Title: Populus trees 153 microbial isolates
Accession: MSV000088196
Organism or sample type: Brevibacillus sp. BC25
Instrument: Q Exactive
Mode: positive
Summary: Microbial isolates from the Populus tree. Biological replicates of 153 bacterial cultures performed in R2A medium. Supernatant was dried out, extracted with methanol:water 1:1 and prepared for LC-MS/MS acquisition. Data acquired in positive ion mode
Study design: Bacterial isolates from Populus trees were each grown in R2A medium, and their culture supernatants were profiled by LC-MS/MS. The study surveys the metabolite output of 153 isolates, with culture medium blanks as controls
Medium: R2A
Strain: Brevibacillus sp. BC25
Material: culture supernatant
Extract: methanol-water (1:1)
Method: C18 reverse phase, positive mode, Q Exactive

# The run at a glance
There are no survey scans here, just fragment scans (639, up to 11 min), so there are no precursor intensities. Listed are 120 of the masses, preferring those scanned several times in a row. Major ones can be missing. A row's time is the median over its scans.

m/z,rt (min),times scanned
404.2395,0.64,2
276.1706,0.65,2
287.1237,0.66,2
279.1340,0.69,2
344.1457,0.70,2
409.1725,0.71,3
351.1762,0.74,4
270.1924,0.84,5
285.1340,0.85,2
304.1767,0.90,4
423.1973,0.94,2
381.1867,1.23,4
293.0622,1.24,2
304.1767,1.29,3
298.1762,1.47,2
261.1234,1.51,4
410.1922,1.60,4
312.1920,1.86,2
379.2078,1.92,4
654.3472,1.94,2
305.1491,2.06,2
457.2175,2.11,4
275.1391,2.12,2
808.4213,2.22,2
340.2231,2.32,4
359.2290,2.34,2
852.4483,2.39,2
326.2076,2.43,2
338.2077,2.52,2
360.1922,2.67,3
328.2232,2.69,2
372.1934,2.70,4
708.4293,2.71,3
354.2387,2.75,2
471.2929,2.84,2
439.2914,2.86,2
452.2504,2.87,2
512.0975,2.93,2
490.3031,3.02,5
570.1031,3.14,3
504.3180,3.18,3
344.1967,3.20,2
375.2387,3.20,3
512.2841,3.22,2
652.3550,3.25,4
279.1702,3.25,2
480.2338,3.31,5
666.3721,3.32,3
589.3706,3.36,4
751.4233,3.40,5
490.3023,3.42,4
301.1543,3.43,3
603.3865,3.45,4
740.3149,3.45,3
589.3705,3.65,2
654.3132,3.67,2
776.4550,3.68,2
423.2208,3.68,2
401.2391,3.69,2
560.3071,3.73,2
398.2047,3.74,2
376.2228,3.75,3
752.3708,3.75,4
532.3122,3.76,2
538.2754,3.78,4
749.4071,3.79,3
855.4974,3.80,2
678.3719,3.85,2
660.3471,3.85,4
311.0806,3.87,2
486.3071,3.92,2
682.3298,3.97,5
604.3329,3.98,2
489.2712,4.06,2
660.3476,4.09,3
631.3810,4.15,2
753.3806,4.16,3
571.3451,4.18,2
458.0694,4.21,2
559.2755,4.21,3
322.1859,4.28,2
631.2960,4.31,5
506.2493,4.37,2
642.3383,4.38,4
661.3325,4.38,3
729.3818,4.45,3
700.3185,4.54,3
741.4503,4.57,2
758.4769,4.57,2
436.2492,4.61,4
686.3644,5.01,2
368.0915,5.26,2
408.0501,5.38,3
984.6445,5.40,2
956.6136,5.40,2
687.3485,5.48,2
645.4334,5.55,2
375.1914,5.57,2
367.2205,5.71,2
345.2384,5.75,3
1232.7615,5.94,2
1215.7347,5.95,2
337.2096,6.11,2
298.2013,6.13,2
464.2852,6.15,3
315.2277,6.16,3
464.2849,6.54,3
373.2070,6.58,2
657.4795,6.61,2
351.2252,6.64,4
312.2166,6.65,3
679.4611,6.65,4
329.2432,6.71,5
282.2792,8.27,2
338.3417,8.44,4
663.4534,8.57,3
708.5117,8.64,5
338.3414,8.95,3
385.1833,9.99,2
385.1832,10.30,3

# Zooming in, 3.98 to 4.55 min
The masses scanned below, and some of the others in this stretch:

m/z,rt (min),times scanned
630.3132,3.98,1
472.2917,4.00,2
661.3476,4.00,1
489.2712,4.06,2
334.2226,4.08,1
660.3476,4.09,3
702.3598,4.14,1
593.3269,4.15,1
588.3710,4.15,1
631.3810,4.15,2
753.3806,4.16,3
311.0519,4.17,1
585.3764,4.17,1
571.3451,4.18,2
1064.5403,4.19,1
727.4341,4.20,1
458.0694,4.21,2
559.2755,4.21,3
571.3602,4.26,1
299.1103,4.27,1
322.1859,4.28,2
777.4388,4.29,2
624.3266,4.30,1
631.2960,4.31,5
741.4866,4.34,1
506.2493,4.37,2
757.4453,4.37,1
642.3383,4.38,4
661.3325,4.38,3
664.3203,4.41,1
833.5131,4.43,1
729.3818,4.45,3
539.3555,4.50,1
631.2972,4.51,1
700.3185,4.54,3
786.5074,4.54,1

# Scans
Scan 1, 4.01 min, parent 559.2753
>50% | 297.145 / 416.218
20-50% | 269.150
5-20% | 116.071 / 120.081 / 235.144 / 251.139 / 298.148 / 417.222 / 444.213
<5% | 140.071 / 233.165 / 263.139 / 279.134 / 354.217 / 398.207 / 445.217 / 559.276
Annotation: Likely formula C28H38N4O8 ([M+H]+, ion C28H39N4O8+). Likely class: Carboxylic acids and derivatives.
Peak formulas, by exact mass:
- m/z 116.071 C5H10NO2+
- m/z 120.081 C8H10N+
- m/z 233.165 C14H21N2O+
- m/z 235.144 C13H19N2O2+
- m/z 251.139 C13H19N2O3+
- m/z 263.139 C14H19N2O3+
- m/z 269.150 C13H21N2O4+
- m/z 297.145 C14H21N2O5+
- m/z 416.218 C22H30N3O5+
- m/z 444.213 C23H30N3O6+
- m/z 559.276 precursor

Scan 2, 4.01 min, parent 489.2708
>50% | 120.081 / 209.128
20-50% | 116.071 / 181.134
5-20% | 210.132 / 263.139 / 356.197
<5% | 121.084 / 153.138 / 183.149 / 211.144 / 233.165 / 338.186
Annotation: Best ion formula, uncertain: C25H37N4O6+. This ion alone may not settle the call.
Peak formulas, by exact mass:
- m/z 116.071 C5H10NO2+
- m/z 120.081 C8H10N+
- m/z 181.134 C10H17N2O+
- m/z 209.128 C11H17N2O2+
- m/z 263.139 C14H19N2O3+
- m/z 356.197 C20H26N3O3+

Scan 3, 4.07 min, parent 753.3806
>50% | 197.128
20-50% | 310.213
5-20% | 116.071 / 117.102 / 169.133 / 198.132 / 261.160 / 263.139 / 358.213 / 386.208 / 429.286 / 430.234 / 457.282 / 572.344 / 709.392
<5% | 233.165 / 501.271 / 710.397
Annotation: Losses from the precursor: CO2 to 709.392. By mass alone: 117.102 C5H13N2O+, 116.071 C5H10NO2+. Formula: undetermined. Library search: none.

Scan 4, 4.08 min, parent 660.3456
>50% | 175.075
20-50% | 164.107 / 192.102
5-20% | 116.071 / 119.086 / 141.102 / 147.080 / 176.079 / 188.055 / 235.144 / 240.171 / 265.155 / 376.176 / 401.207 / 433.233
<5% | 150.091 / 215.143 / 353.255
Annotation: By mass alone: 164.107 C10H14NO+, 141.102 C7H13N2O+, 119.086 C9H11+, 116.071 C5H10NO2+. Formula: undetermined. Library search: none.

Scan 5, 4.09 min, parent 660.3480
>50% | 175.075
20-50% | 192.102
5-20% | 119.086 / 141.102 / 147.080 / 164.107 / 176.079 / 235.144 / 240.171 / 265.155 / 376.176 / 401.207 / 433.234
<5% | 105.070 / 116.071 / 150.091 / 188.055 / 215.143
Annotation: By mass alone: 164.107 C10H14NO+, 141.102 C7H13N2O+, 119.086 C9H11+. Formula: undetermined. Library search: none.

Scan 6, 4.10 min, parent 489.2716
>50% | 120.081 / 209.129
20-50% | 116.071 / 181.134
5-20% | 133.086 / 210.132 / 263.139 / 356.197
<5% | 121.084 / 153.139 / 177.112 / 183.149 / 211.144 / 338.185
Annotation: Best ion formula, uncertain: C25H37N4O6+. This ion alone may not settle the call.
Peak formulas, by exact mass:
- m/z 116.071 C5H10NO2+
- m/z 120.081 C8H10N+
- m/z 181.134 C10H17N2O+
- m/z 209.129 C11H17N2O2+
- m/z 263.139 C14H19N2O3+
- m/z 356.197 C20H26N3O3+

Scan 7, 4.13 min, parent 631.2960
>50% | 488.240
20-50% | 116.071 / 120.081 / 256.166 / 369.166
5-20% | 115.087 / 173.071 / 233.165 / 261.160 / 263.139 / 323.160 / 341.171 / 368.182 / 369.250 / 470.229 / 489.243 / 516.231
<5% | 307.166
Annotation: Likely formula C31H42N4O10 ([M+H]+, ion C31H43N4O10+).
Peak formulas, by exact mass:
- m/z 115.087 C5H11N2O+
- m/z 116.071 C5H10NO2+
- m/z 120.081 C8H10N+
- m/z 173.071 C10H9N2O+
- m/z 233.165 C14H21N2O+
- m/z 256.166 C12H22N3O3+
- m/z 261.160 C15H21N2O2+
- m/z 263.139 C14H19N2O3+
- m/z 307.166 C16H23N2O4+
- m/z 323.160 C16H23N2O5+
- m/z 341.171 C16H25N2O6+
- m/z 368.182 C17H26N3O6+
- m/z 369.166 C17H25N2O7+
- m/z 470.229 C25H32N3O6+
- m/z 488.240 C25H34N3O7+

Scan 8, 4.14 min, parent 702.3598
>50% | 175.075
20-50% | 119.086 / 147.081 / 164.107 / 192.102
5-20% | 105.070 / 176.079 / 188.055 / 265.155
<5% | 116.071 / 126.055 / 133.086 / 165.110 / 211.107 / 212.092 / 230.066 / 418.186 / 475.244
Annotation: By mass alone: 164.107 C10H14NO+, 119.086 C9H11+, 105.070 C8H9+. Tentative formulas, best first: C36H52N3O11+ 0.15. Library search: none.

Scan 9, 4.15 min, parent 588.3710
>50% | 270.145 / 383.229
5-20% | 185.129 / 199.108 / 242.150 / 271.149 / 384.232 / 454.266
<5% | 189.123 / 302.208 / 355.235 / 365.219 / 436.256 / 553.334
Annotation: Best ion formula, uncertain: C26H50N7O8+. This ion alone may not settle the call.
Peak formulas, by exact mass:
- m/z 185.129 C9H17N2O2+
- m/z 199.108 C9H15N2O3+
- m/z 242.150 C11H20N3O3+
- m/z 270.145 C12H20N3O4+
- m/z 302.208 C14H28N3O4+
- m/z 383.229 C18H31N4O5+
- m/z 454.266 C21H36N5O6+

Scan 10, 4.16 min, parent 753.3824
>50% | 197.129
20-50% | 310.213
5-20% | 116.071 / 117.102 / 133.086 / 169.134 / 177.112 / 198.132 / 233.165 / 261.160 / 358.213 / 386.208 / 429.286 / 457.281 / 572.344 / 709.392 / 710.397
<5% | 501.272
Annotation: Losses from the precursor: CO2 to 709.392. By mass alone: 169.134 C9H17N2O+, 133.086 C6H13O3+, 117.102 C5H13N2O+, 116.071 C5H10NO2+. Possible markers: 133.086 (polyethylene glycol unit). Tentative formulas, best first: C38H53N6O10+ 0.10. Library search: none.

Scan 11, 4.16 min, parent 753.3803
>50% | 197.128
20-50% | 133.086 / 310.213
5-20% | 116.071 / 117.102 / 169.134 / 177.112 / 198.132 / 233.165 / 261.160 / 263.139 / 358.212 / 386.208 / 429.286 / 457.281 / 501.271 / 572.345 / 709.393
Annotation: Losses from the precursor: CO2 to 709.393. By mass alone: 169.134 C9H17N2O+, 133.086 C6H13O3+, 117.102 C5H13N2O+, 116.071 C5H10NO2+. Possible markers: 133.086 (polyethylene glycol unit). Formula: undetermined. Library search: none.

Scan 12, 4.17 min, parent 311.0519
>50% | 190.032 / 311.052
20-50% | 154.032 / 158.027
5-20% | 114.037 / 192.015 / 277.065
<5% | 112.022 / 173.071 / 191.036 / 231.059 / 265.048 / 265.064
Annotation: [M+H]+ of C13H14N2O3S2, probably O=C(O)C1CSC(C2CSC(c3ccccc3O)=N2)N1.
Chance of each structure for C13H14N2O3S2 [M+H]+:
- O=C(O)C1CSC(C2CSC(c3ccccc3O)=N2)N1 (0.75)
- none of these (0.25)
Peak formulas, by exact mass:
- m/z 114.037 C5H8NS+
- m/z 154.032 C7H8NOS+
- m/z 158.027 C6H8NO2S+
- m/z 173.071 C10H9N2O+
- m/z 190.032 C10H8NOS+
- m/z 192.015 C6H10NO2S2+
- m/z 277.065 C13H13N2O3S+
- m/z 311.052 precursor

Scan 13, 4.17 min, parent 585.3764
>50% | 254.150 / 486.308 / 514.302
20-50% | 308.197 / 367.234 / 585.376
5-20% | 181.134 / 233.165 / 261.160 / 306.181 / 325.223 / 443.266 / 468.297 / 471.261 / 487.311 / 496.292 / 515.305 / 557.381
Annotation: Likely formula C31H48N6O5 ([M+H]+, ion C31H49N6O5+).
Peak formulas, by exact mass:
- m/z 181.134 C10H17N2O+
- m/z 233.165 C14H21N2O+
- m/z 254.150 C12H20N3O3+
- m/z 261.160 C15H21N2O2+
- m/z 306.181 C16H24N3O3+
- m/z 308.197 C16H26N3O3+
- m/z 325.223 C16H29N4O3+
- m/z 367.234 C18H31N4O4+
- m/z 443.266 C24H35N4O4+
- m/z 468.297 C26H38N5O3+
- m/z 471.261 C25H35N4O5+
- m/z 486.308 C26H40N5O4+
- m/z 496.292 C27H38N5O4+
- m/z 514.302 C27H40N5O5+
- m/z 557.381 C30H49N6O4+
- m/z 585.376 precursor

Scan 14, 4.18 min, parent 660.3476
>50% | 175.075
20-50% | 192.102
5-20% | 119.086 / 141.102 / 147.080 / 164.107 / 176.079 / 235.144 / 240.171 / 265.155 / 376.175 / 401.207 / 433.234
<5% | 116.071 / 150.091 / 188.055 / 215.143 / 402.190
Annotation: By mass alone: 164.107 C10H14NO+, 141.102 C7H13N2O+, 119.086 C9H11+. Formula: undetermined. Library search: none.

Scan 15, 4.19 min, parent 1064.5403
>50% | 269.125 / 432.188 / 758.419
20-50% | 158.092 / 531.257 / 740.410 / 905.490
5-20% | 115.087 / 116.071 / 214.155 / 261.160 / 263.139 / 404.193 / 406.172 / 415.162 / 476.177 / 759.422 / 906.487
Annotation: By mass alone: 158.092 C6H12N3O2+, 116.071 C5H10NO2+, 115.087 C5H11N2O+. Formula: undetermined. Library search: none.

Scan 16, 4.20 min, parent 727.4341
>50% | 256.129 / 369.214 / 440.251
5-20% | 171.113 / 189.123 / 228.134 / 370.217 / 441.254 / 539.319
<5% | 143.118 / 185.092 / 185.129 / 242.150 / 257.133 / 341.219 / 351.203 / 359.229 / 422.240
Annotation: Likely formula C33H58N8O10 ([M+H]+, ion C33H59N8O10+).
Peak formulas, by exact mass:
- m/z 171.113 C8H15N2O2+
- m/z 189.123 C8H17N2O3+
- m/z 228.134 C10H18N3O3+
- m/z 256.129 C11H18N3O4+
- m/z 539.319 C25H43N6O7+

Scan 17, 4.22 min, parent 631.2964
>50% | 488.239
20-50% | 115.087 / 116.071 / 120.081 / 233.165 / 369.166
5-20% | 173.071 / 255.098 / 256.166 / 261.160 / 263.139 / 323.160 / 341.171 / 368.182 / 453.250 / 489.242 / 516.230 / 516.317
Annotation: Likely formula C31H42N4O10 ([M+H]+, ion C31H43N4O10+).
Peak formulas, by exact mass:
- m/z 115.087 C5H11N2O+
- m/z 116.071 C5H10NO2+
- m/z 120.081 C8H10N+
- m/z 173.071 C10H9N2O+
- m/z 233.165 C14H21N2O+
- m/z 255.098 C11H15N2O5+
- m/z 256.166 C12H22N3O3+
- m/z 261.160 C15H21N2O2+
- m/z 263.139 C14H19N2O3+
- m/z 323.160 C16H23N2O5+
- m/z 341.171 C16H25N2O6+
- m/z 368.182 C17H26N3O6+
- m/z 369.166 C17H25N2O7+
- m/z 488.239 C25H34N3O7+

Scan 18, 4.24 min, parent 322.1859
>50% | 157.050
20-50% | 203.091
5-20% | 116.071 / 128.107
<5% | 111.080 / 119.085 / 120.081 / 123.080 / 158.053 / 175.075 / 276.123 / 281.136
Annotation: Likely formula C14H24O7 ([M+NH4]+, ion C14H28NO7+).
Peak formulas, by exact mass:
- m/z 111.080 C7H11O+
- m/z 157.050 C7H9O4+
- m/z 203.091 C9H15O5+

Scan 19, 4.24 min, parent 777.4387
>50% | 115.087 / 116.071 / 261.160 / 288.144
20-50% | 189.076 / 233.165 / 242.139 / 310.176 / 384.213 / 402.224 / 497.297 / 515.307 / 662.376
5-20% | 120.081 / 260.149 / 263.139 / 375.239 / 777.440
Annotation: By mass alone: 120.081 C8H10N+, 116.071 C5H10NO2+, 115.087 C5H11N2O+. Possible markers: 120.081 (phenylalanine immonium). Formula: undetermined. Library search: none.

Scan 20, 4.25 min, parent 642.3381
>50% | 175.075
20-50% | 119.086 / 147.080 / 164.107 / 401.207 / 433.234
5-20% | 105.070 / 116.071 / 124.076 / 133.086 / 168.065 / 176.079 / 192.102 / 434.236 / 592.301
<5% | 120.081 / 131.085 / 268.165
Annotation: By mass alone: 168.065 C8H10NO3+, 164.107 C10H14NO+, 133.086 C6H13O3+, 124.076 C7H10NO+, 119.086 C9H11+, 116.071 C5H10NO2+, 105.070 C8H9+. Tentative formulas, best first: C34H48N3O9+ 0.38. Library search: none.

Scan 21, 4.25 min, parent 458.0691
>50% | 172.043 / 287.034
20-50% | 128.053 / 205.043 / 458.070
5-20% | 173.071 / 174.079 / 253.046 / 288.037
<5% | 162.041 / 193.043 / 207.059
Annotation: Tentative formulas, best first: C17H20N3O8S2+ 0.44. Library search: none.

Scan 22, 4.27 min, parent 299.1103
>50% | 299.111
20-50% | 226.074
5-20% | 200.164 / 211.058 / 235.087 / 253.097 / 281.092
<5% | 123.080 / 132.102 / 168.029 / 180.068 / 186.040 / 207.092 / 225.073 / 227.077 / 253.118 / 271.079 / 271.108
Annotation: Best ion formula, uncertain: C12H20NaO7+.

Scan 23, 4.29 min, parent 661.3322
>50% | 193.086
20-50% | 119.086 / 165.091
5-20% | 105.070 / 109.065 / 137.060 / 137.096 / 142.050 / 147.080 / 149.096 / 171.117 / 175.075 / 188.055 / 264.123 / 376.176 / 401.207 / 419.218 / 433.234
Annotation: By mass alone: 171.117 C13H15+, 149.096 C10H13O+, 142.050 C6H8NO3+, 137.096 C9H13O+, 119.086 C9H11+, 109.065 C7H9O+, 105.070 C8H9+. Tentative formulas, best first: C34H49N2O11+ 0.08. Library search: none.

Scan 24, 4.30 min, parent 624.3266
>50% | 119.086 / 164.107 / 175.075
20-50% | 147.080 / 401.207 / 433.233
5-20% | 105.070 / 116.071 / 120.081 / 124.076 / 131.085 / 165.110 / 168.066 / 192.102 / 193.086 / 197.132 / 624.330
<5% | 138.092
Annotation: By mass alone: 168.066 C8H10NO3+, 164.107 C10H14NO+, 131.085 C10H11+, 124.076 C7H10NO+, 120.081 C8H10N+, 119.086 C9H11+, 116.071 C5H10NO2+, 105.070 C8H9+. Formula: undetermined. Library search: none.

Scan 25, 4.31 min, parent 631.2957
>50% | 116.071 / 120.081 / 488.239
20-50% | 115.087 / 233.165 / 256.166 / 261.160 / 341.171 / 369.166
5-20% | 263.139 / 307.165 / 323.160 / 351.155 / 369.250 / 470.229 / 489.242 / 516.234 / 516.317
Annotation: Likely formula C31H42N4O10 ([M+H]+, ion C31H43N4O10+).
Peak formulas, by exact mass:
- m/z 115.087 C5H11N2O+
- m/z 116.071 C5H10NO2+
- m/z 120.081 C8H10N+
- m/z 233.165 C14H21N2O+
- m/z 256.166 C12H22N3O3+
- m/z 261.160 C15H21N2O2+
- m/z 263.139 C14H19N2O3+
- m/z 307.165 C16H23N2O4+
- m/z 323.160 C16H23N2O5+
- m/z 341.171 C16H25N2O6+
- m/z 351.155 C17H23N2O6+
- m/z 369.166 C17H25N2O7+
- m/z 470.229 C25H32N3O6+
- m/z 488.239 C25H34N3O7+
- m/z 516.234 C26H34N3O8+

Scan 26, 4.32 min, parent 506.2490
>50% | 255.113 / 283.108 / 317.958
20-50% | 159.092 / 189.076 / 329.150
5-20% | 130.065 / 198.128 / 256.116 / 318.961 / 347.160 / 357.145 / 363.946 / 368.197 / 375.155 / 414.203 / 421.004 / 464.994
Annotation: By mass alone: 159.092 C10H11N2+, 130.065 C9H8N+. Possible markers: 159.092 (tryptophan immonium), 130.065 (indole methylene). Formula: undetermined. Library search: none.

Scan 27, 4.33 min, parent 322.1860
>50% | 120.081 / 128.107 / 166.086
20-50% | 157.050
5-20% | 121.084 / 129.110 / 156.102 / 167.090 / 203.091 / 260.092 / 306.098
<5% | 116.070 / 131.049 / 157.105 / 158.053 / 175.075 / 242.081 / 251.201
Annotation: Ion formula C14H28NO7+; adduct and structure open. This scan alone may not settle the call.
Peak formulas, by exact mass:
- m/z 156.102 C8H14NO2+
- m/z 157.050 C7H9O4+
- m/z 166.086 C9H12NO2+
- m/z 175.075 C11H11O2+
- m/z 203.091 C9H15O5+

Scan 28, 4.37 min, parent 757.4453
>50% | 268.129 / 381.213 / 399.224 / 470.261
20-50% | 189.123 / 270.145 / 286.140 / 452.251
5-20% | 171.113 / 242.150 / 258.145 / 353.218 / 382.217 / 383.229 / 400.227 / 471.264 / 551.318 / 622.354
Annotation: By mass alone: 171.113 C8H15N2O2+. Formula: undetermined. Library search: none.

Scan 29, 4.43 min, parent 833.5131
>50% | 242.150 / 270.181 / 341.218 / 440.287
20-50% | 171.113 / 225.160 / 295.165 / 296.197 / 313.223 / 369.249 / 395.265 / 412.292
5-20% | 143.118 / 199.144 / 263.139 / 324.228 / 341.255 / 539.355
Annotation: By mass alone: 171.113 C8H15N2O2+, 143.118 C7H15N2O+. Formula: undetermined. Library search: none.

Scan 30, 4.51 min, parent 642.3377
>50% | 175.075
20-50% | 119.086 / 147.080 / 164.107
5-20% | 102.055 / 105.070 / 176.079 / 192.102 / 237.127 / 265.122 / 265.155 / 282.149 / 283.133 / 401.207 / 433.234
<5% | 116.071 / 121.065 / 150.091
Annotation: By mass alone: 164.107 C10H14NO+, 119.086 C9H11+, 105.070 C8H9+, 102.055 C4H8NO2+. Formula: undetermined. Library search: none.

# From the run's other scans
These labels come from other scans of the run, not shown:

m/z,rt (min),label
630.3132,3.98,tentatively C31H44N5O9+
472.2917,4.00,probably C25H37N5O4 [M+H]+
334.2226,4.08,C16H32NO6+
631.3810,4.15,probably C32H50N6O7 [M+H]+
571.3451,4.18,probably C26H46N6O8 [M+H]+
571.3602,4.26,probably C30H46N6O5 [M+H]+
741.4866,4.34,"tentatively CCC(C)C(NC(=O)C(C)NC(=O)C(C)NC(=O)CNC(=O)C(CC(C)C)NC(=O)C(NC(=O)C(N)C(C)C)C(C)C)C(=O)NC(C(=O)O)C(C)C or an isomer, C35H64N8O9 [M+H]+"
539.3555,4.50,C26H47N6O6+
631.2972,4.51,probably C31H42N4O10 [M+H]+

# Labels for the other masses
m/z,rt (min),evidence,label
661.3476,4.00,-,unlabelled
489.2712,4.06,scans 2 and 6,tentatively C25H37N4O6+
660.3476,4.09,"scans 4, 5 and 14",unlabelled
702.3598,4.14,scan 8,unlabelled
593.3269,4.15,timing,probably [M+Na]+ of the molecule that gives 571.3451 (C26H46N6O8)
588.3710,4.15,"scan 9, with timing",probably [M+NH4]+ of the molecule that gives 571.3451 (C26H46N6O8)
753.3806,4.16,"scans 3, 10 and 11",unlabelled
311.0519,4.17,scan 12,"likely O=C(O)C1CSC(C2CSC(c3ccccc3O)=N2)N1, C13H14N2O3S2 [M+H]+"
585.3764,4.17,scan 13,probably C31H48N6O5 [M+H]+
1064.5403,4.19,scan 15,unlabelled
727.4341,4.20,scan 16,probably C33H58N8O10 [M+H]+
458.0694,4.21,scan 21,unlabelled
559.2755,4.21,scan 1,probably C28H38N4O8 [M+H]+
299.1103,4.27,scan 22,tentatively C12H20NaO7+
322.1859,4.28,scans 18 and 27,probably C14H24O7 [M+NH4]+
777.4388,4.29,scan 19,unlabelled
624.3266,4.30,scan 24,unlabelled
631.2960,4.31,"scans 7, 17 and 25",probably C31H42N4O10 [M+H]+
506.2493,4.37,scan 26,unlabelled
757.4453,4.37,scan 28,unlabelled
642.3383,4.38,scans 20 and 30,unlabelled
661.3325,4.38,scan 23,unlabelled
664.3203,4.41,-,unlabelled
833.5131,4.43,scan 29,unlabelled
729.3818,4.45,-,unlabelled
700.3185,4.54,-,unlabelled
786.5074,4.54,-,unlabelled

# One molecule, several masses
- At 4.18 min, 3 masses probably come from one molecule, C26H46N6O8: 571.3451 [M+H]+, 593.3269 [M+Na]+ and 588.3710 [M+NH4]+.